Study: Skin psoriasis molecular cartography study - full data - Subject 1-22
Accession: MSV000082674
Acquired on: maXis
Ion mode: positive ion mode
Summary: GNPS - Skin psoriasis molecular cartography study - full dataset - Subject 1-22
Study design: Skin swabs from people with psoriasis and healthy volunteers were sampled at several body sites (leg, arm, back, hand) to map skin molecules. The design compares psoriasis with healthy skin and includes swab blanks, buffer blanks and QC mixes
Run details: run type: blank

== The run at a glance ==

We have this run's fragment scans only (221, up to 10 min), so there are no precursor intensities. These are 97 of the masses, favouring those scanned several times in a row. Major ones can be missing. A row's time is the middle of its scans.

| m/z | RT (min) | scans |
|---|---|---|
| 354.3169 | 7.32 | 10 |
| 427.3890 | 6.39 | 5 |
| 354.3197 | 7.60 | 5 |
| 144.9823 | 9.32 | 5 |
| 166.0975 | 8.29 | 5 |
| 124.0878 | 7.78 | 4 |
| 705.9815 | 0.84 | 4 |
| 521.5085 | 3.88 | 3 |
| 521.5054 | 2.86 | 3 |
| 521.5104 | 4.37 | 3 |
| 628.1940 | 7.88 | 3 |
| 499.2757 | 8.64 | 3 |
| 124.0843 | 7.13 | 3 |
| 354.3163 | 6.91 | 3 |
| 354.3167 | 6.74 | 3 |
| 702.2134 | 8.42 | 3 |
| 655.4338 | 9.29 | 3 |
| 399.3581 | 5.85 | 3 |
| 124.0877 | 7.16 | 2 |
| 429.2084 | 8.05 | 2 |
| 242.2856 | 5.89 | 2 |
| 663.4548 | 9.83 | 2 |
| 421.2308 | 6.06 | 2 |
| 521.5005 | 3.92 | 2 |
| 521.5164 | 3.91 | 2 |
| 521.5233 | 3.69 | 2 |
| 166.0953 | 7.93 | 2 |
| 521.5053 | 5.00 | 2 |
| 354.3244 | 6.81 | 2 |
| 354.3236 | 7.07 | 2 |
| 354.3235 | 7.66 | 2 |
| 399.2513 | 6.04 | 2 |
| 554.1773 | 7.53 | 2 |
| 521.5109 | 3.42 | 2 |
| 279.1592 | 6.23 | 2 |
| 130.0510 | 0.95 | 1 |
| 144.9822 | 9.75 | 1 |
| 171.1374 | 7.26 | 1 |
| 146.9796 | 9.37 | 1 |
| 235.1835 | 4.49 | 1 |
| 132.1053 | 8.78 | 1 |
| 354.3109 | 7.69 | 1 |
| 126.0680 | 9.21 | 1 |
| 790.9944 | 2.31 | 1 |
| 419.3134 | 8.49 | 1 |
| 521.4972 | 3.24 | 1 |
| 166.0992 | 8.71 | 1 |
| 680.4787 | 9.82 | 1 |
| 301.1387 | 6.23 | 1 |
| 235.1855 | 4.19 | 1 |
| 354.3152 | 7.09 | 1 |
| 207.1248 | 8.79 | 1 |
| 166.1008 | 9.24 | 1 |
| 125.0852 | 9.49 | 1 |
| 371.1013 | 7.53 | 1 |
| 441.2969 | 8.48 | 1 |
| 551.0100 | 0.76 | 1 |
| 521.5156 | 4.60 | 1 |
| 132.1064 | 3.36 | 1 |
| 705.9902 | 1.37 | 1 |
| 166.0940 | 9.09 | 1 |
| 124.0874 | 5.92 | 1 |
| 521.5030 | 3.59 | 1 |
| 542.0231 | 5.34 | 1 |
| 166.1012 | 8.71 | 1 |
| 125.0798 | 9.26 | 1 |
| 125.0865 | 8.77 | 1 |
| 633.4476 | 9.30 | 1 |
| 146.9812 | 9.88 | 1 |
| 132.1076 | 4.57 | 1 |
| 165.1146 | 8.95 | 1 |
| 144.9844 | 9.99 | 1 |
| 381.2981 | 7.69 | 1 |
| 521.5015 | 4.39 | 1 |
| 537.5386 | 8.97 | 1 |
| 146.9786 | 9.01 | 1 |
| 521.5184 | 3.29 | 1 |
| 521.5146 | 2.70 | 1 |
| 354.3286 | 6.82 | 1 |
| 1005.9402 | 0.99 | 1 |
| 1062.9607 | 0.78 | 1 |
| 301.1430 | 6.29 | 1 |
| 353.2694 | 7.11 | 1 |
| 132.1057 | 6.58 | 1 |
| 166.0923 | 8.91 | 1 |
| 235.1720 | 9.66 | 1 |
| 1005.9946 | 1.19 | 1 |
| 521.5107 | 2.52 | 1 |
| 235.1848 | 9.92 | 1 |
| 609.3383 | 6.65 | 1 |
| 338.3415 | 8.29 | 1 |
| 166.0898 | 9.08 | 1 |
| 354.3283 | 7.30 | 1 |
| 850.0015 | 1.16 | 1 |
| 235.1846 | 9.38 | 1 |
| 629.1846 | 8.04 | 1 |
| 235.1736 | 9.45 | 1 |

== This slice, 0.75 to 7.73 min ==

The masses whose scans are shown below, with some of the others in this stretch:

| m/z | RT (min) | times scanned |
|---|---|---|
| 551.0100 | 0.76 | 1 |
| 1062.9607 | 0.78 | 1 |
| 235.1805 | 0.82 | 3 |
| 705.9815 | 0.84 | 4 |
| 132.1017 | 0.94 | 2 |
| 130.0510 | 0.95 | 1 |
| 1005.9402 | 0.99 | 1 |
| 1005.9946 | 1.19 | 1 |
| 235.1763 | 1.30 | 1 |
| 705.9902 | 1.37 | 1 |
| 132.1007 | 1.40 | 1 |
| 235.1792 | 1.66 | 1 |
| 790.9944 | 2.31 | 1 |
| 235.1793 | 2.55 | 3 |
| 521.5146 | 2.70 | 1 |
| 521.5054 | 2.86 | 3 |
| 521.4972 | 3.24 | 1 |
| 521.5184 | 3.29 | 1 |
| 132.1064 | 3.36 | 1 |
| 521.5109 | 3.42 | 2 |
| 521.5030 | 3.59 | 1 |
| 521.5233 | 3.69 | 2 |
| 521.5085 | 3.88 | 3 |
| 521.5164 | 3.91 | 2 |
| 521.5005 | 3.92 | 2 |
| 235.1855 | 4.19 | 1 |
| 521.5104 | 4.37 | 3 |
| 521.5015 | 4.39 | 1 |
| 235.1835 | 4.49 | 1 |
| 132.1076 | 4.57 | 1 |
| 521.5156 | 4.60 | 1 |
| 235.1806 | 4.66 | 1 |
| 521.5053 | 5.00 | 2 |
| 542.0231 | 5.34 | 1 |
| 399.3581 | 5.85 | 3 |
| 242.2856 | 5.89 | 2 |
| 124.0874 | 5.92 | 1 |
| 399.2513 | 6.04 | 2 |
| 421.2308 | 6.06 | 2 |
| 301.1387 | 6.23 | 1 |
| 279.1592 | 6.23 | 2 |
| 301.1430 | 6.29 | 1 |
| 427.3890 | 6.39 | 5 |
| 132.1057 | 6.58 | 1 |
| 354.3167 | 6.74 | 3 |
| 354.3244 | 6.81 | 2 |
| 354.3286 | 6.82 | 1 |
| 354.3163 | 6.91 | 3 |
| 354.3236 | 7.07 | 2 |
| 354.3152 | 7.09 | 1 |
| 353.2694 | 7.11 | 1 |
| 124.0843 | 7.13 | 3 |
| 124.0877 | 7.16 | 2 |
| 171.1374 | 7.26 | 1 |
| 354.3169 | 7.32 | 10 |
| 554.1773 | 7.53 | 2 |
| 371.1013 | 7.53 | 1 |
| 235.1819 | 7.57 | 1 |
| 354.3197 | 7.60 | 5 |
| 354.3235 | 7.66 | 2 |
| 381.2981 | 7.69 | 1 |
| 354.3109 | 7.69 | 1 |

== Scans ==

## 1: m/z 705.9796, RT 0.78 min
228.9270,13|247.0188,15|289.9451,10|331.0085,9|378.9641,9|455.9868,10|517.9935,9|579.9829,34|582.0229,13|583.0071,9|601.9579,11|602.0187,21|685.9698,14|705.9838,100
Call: Neutral losses: HF to 685.9698.

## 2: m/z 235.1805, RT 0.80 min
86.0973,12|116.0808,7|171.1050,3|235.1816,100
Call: Likely formula C14H22N2O ([M+H]+, ion C14H23N2O+). Estimated probability 0.83.
Assigned peaks:
  86.0973 = C5H12N+
  171.1050 = C12H13N+•
  235.1816 = precursor

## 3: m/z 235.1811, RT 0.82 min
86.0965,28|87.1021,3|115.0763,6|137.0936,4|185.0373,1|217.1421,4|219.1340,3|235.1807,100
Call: Tentative composition C14H23N2O+. Estimated probability 0.69.
Assigned peaks:
  86.0965 = C5H12N+
  235.1807 = precursor

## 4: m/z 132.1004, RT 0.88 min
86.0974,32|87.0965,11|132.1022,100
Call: Likely formula C6H13NO2 ([M+H]+, ion C6H14NO2+). Estimated probability 0.94. Class: Carboxylic acids and derivatives.
Assigned peaks:
  86.0974 = C5H12N+ (CH2O2 lost)
  132.1022 = precursor
Ranked candidates for C6H13NO2 [M+H]+:
  Leucine, CC(C)CC(N)C(=O)O, p=0.29
  Isoleucine, CCC(C)C(N)C(=O)O, p=0.07
  not listed, p=0.64

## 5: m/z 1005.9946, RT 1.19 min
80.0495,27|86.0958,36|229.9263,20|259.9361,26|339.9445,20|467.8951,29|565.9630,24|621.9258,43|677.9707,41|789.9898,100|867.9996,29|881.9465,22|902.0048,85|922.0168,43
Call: By mass alone: 86.0958 C5H12N+, 80.0495 C5H6N+. Commonly read as 86.0958 (leucine or isoleucine immonium), though other structures fit.

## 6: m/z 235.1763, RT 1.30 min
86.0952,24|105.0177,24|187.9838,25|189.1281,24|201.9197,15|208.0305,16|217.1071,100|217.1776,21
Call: By mass alone: 86.0952 C5H12N+. Commonly read as 86.0952 (leucine or isoleucine immonium), though other structures fit.

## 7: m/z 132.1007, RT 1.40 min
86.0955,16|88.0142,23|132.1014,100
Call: Tentative composition C6H14NO2+. This scan alone may not settle the call.

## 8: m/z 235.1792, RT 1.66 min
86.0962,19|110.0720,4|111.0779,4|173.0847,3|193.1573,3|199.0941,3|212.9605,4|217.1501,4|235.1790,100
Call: Tentative composition C14H23N2O+. Estimated probability 0.69.
Assigned peaks:
  86.0962 = C5H12N+
  193.1573 = C13H21O+ (CH2N2 lost)
  235.1790 = precursor

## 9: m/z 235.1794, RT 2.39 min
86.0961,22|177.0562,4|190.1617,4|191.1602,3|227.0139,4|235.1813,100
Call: Likely formula C14H22N2O ([M+H]+, ion C14H23N2O+). Estimated probability 0.83.
Assigned peaks:
  86.0961 = C5H12N+
  235.1813 = precursor

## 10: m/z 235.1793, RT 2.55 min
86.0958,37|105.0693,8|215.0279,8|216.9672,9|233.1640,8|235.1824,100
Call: By mass alone: 105.0693 C8H9+, 86.0958 C5H12N+. Commonly read as 86.0958 (leucine or isoleucine immonium), though other structures fit. Ranked ion formulas (unconfirmed): C14H23N2O+, score 0.48.

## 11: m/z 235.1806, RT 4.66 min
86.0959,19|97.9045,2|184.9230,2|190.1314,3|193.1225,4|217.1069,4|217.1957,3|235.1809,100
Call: Likely formula C14H22N2O ([M+H]+, ion C14H23N2O+). Estimated probability 0.85. Class: Benzene and substituted derivatives.
Assigned peaks:
  86.0959 = C5H12N+
  235.1809 = precursor

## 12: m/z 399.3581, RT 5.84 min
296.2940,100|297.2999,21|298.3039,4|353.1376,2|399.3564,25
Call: [M+H]+ of C23H46N2O3; probably pendecamaine, CCCCCCCCCCCCCCCC(=O)NCCC[N+](C)(C)CC(=O)[O-] or a near isomer. This scan alone may not settle the call. Estimated probability 0.76.
Assigned peaks:
  296.2940 = C19H38NO+
  399.3564 = precursor

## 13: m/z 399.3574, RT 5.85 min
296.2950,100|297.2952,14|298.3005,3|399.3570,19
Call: [M+H]+ of C23H46N2O3; probably pendecamaine, CCCCCCCCCCCCCCCC(=O)NCCC[N+](C)(C)CC(=O)[O-] or a near isomer. Estimated probability 0.80. Class: Carboxylic acids and derivatives.
Assigned peaks:
  296.2950 = C19H38NO+
  399.3570 = precursor

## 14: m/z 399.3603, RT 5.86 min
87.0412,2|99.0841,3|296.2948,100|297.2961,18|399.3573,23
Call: [M+H]+ of C23H46N2O3; probably pendecamaine, CCCCCCCCCCCCCCCC(=O)NCCC[N+](C)(C)CC(=O)[O-] or a near isomer. This scan alone may not settle the call. Estimated probability 0.76.
Assigned peaks:
  296.2948 = C19H38NO+
  399.3573 = precursor

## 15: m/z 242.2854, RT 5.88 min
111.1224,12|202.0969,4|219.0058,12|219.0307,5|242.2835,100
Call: Tentative composition C16H36N+.

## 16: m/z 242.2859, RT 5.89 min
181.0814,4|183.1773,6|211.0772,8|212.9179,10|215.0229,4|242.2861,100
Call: Tentative composition C16H36N+. This scan alone may not settle the call.

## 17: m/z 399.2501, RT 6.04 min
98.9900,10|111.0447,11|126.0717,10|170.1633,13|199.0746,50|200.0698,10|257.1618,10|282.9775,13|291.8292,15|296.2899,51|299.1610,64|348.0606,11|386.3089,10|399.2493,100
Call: Tentatively Tri(butoxyethyl)phosphate, CCCCOCCOP(=O)(OCCOCCCC)OCCOCCCC or a related isomer (C18H39O7P, [M+H]+).

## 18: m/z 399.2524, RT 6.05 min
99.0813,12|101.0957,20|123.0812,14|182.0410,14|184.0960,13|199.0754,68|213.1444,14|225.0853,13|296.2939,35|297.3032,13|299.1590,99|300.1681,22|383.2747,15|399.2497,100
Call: Ion formula C18H40O7P+; adduct and structure open.

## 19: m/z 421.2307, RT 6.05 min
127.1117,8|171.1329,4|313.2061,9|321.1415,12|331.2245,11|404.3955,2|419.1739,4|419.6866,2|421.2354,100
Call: Comes out with scan 17, and the two masses fit one molecule, C18H39O7P, as [M+H]+ there and [M+Na]+ here. The ion is then C18H39NaO7P+.

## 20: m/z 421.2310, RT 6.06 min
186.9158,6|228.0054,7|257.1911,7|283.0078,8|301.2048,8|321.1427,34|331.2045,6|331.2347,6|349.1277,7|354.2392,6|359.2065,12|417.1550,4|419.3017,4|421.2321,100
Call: Elutes with scan 17, and together they fit one molecule, C18H39O7P, as [M+H]+ there and [M+Na]+ here. Tentatively Tri(butoxyethyl)phosphate, CCCCOCCOP(=O)(OCCOCCCC)OCCOCCCC or a related isomer (C18H39O7P, [M+Na]+).

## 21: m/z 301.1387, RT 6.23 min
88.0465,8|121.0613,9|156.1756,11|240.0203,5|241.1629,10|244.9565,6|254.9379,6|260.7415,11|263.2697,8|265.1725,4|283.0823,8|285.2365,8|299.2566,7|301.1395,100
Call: Tentative composition C16H22NaO4+. This scan alone may not settle the call.

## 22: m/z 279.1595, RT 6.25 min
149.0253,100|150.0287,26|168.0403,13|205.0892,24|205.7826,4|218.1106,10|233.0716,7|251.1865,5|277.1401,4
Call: Ion formula C16H23O4+; adduct and structure open. This scan alone may not settle the call. Some main peaks are unassigned, so the spectrum may be mixed.

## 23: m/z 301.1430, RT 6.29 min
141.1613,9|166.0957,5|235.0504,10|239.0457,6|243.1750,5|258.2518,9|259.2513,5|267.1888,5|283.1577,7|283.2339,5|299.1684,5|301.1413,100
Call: Tentative composition C16H22NaO4+. This scan alone may not settle the call.

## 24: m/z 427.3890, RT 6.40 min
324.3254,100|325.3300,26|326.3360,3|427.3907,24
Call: Tentatively carboxymethyl-dimethyl-[3-(octadecanoylamino)propyl]azanium, CCCCCCCCCCCCCCCCCC(=O)NCCC[N+](C)(C)CC(=O)[O-] or a related isomer (C25H50N2O3, [M+H]+). Estimated probability 0.69.
Assigned peaks:
  324.3254 = C21H42NO+
  427.3907 = precursor

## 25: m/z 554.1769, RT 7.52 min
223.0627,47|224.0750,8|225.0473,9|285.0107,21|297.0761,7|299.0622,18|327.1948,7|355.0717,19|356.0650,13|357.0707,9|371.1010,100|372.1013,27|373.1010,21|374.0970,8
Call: Likely siloxane background ion. This scan alone may not settle the call. Estimated probability 0.93.

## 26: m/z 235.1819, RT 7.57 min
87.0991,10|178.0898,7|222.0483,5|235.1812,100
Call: Tentative composition C14H23N2O+. This scan alone may not settle the call.

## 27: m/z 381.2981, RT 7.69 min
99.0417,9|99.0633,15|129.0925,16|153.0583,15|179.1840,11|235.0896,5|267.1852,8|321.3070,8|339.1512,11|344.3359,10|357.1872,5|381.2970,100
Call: Ion formula C21H42NaO4+; adduct and structure open. This ion alone may not settle the call.

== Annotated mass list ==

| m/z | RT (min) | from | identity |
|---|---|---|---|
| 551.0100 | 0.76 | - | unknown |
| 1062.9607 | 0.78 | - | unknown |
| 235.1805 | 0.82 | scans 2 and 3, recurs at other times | probably C14H22N2O [M+H]+ (perhaps background, or a peak's tail) |
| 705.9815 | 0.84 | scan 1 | unknown |
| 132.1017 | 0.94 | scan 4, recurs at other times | probably C6H13NO2 [M+H]+ (perhaps background, or a peak's tail) |
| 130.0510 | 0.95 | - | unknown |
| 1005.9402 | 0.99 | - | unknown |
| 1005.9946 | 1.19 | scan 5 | unknown |
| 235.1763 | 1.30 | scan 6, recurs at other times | unknown (perhaps background, or a peak's tail) |
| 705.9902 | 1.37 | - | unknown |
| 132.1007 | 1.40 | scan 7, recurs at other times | tentatively C6H14NO2+ (perhaps background, or a peak's tail) |
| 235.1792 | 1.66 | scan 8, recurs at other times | tentatively C14H23N2O+ (perhaps background, or a peak's tail) |
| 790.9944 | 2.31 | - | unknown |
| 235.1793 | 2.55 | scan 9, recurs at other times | probably C14H22N2O [M+H]+ (perhaps background, or a peak's tail) |
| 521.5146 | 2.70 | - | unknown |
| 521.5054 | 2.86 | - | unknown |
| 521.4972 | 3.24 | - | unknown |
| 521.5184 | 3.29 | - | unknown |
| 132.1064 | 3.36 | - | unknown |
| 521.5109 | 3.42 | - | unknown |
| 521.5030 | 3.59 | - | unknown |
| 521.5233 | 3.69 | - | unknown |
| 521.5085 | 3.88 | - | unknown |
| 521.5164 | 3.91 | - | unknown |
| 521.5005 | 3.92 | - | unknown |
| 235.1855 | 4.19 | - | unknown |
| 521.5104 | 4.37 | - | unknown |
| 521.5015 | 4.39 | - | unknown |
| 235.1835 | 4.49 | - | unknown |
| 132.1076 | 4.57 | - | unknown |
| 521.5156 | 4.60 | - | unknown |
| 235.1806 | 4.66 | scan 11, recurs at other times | probably C14H22N2O [M+H]+ (perhaps background, or a peak's tail) |
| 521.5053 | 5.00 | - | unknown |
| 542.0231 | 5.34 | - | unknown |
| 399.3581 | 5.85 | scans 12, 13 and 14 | likely pendecamaine or an isomer, C23H46N2O3 [M+H]+, usually a lab contaminant |
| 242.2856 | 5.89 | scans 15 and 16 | tentatively C16H36N+ |
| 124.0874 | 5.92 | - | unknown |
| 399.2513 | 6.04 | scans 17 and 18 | tentatively Tri(butoxyethyl)phosphate or an isomer, C18H39O7P [M+H]+, usually a lab contaminant |
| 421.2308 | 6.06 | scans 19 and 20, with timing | probably [M+Na]+ of the molecule that gives 399.2513 (tentatively Tri(butoxyethyl)phosphate or an isomer), usually a lab contaminant |
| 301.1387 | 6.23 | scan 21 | tentatively C16H22NaO4+ |
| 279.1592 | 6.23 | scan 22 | probably C16H23O4+ (the spectrum may be mixed) |
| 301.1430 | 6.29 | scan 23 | tentatively C16H22NaO4+ |
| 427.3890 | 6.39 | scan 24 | tentatively carboxymethyl-dimethyl-[3-(octadecanoylamino)propyl]azanium or an isomer, C25H50N2O3 [M+H]+, usually a lab contaminant |
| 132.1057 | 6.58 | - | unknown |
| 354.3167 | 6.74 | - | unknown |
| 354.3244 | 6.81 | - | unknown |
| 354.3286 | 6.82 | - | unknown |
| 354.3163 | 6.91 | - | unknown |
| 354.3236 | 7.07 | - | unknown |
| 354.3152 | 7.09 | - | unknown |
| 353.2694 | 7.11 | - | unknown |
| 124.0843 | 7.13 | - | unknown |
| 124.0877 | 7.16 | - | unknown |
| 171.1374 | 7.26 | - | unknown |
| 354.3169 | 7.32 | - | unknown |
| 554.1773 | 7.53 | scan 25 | probably a siloxane background ion |
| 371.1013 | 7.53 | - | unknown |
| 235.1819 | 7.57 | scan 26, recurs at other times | tentatively C14H23N2O+ (perhaps background, or a peak's tail) |
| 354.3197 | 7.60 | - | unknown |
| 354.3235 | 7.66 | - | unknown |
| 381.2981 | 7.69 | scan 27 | probably C21H42NaO4+ |
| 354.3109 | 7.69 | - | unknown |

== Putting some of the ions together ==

- At 6.04 min, 2 masses probably come from one molecule, tentatively Tri(butoxyethyl)phosphate or an isomer (C18H39O7P), usually a lab contaminant: 399.2513 [M+H]+ and 421.2308 [M+Na]+.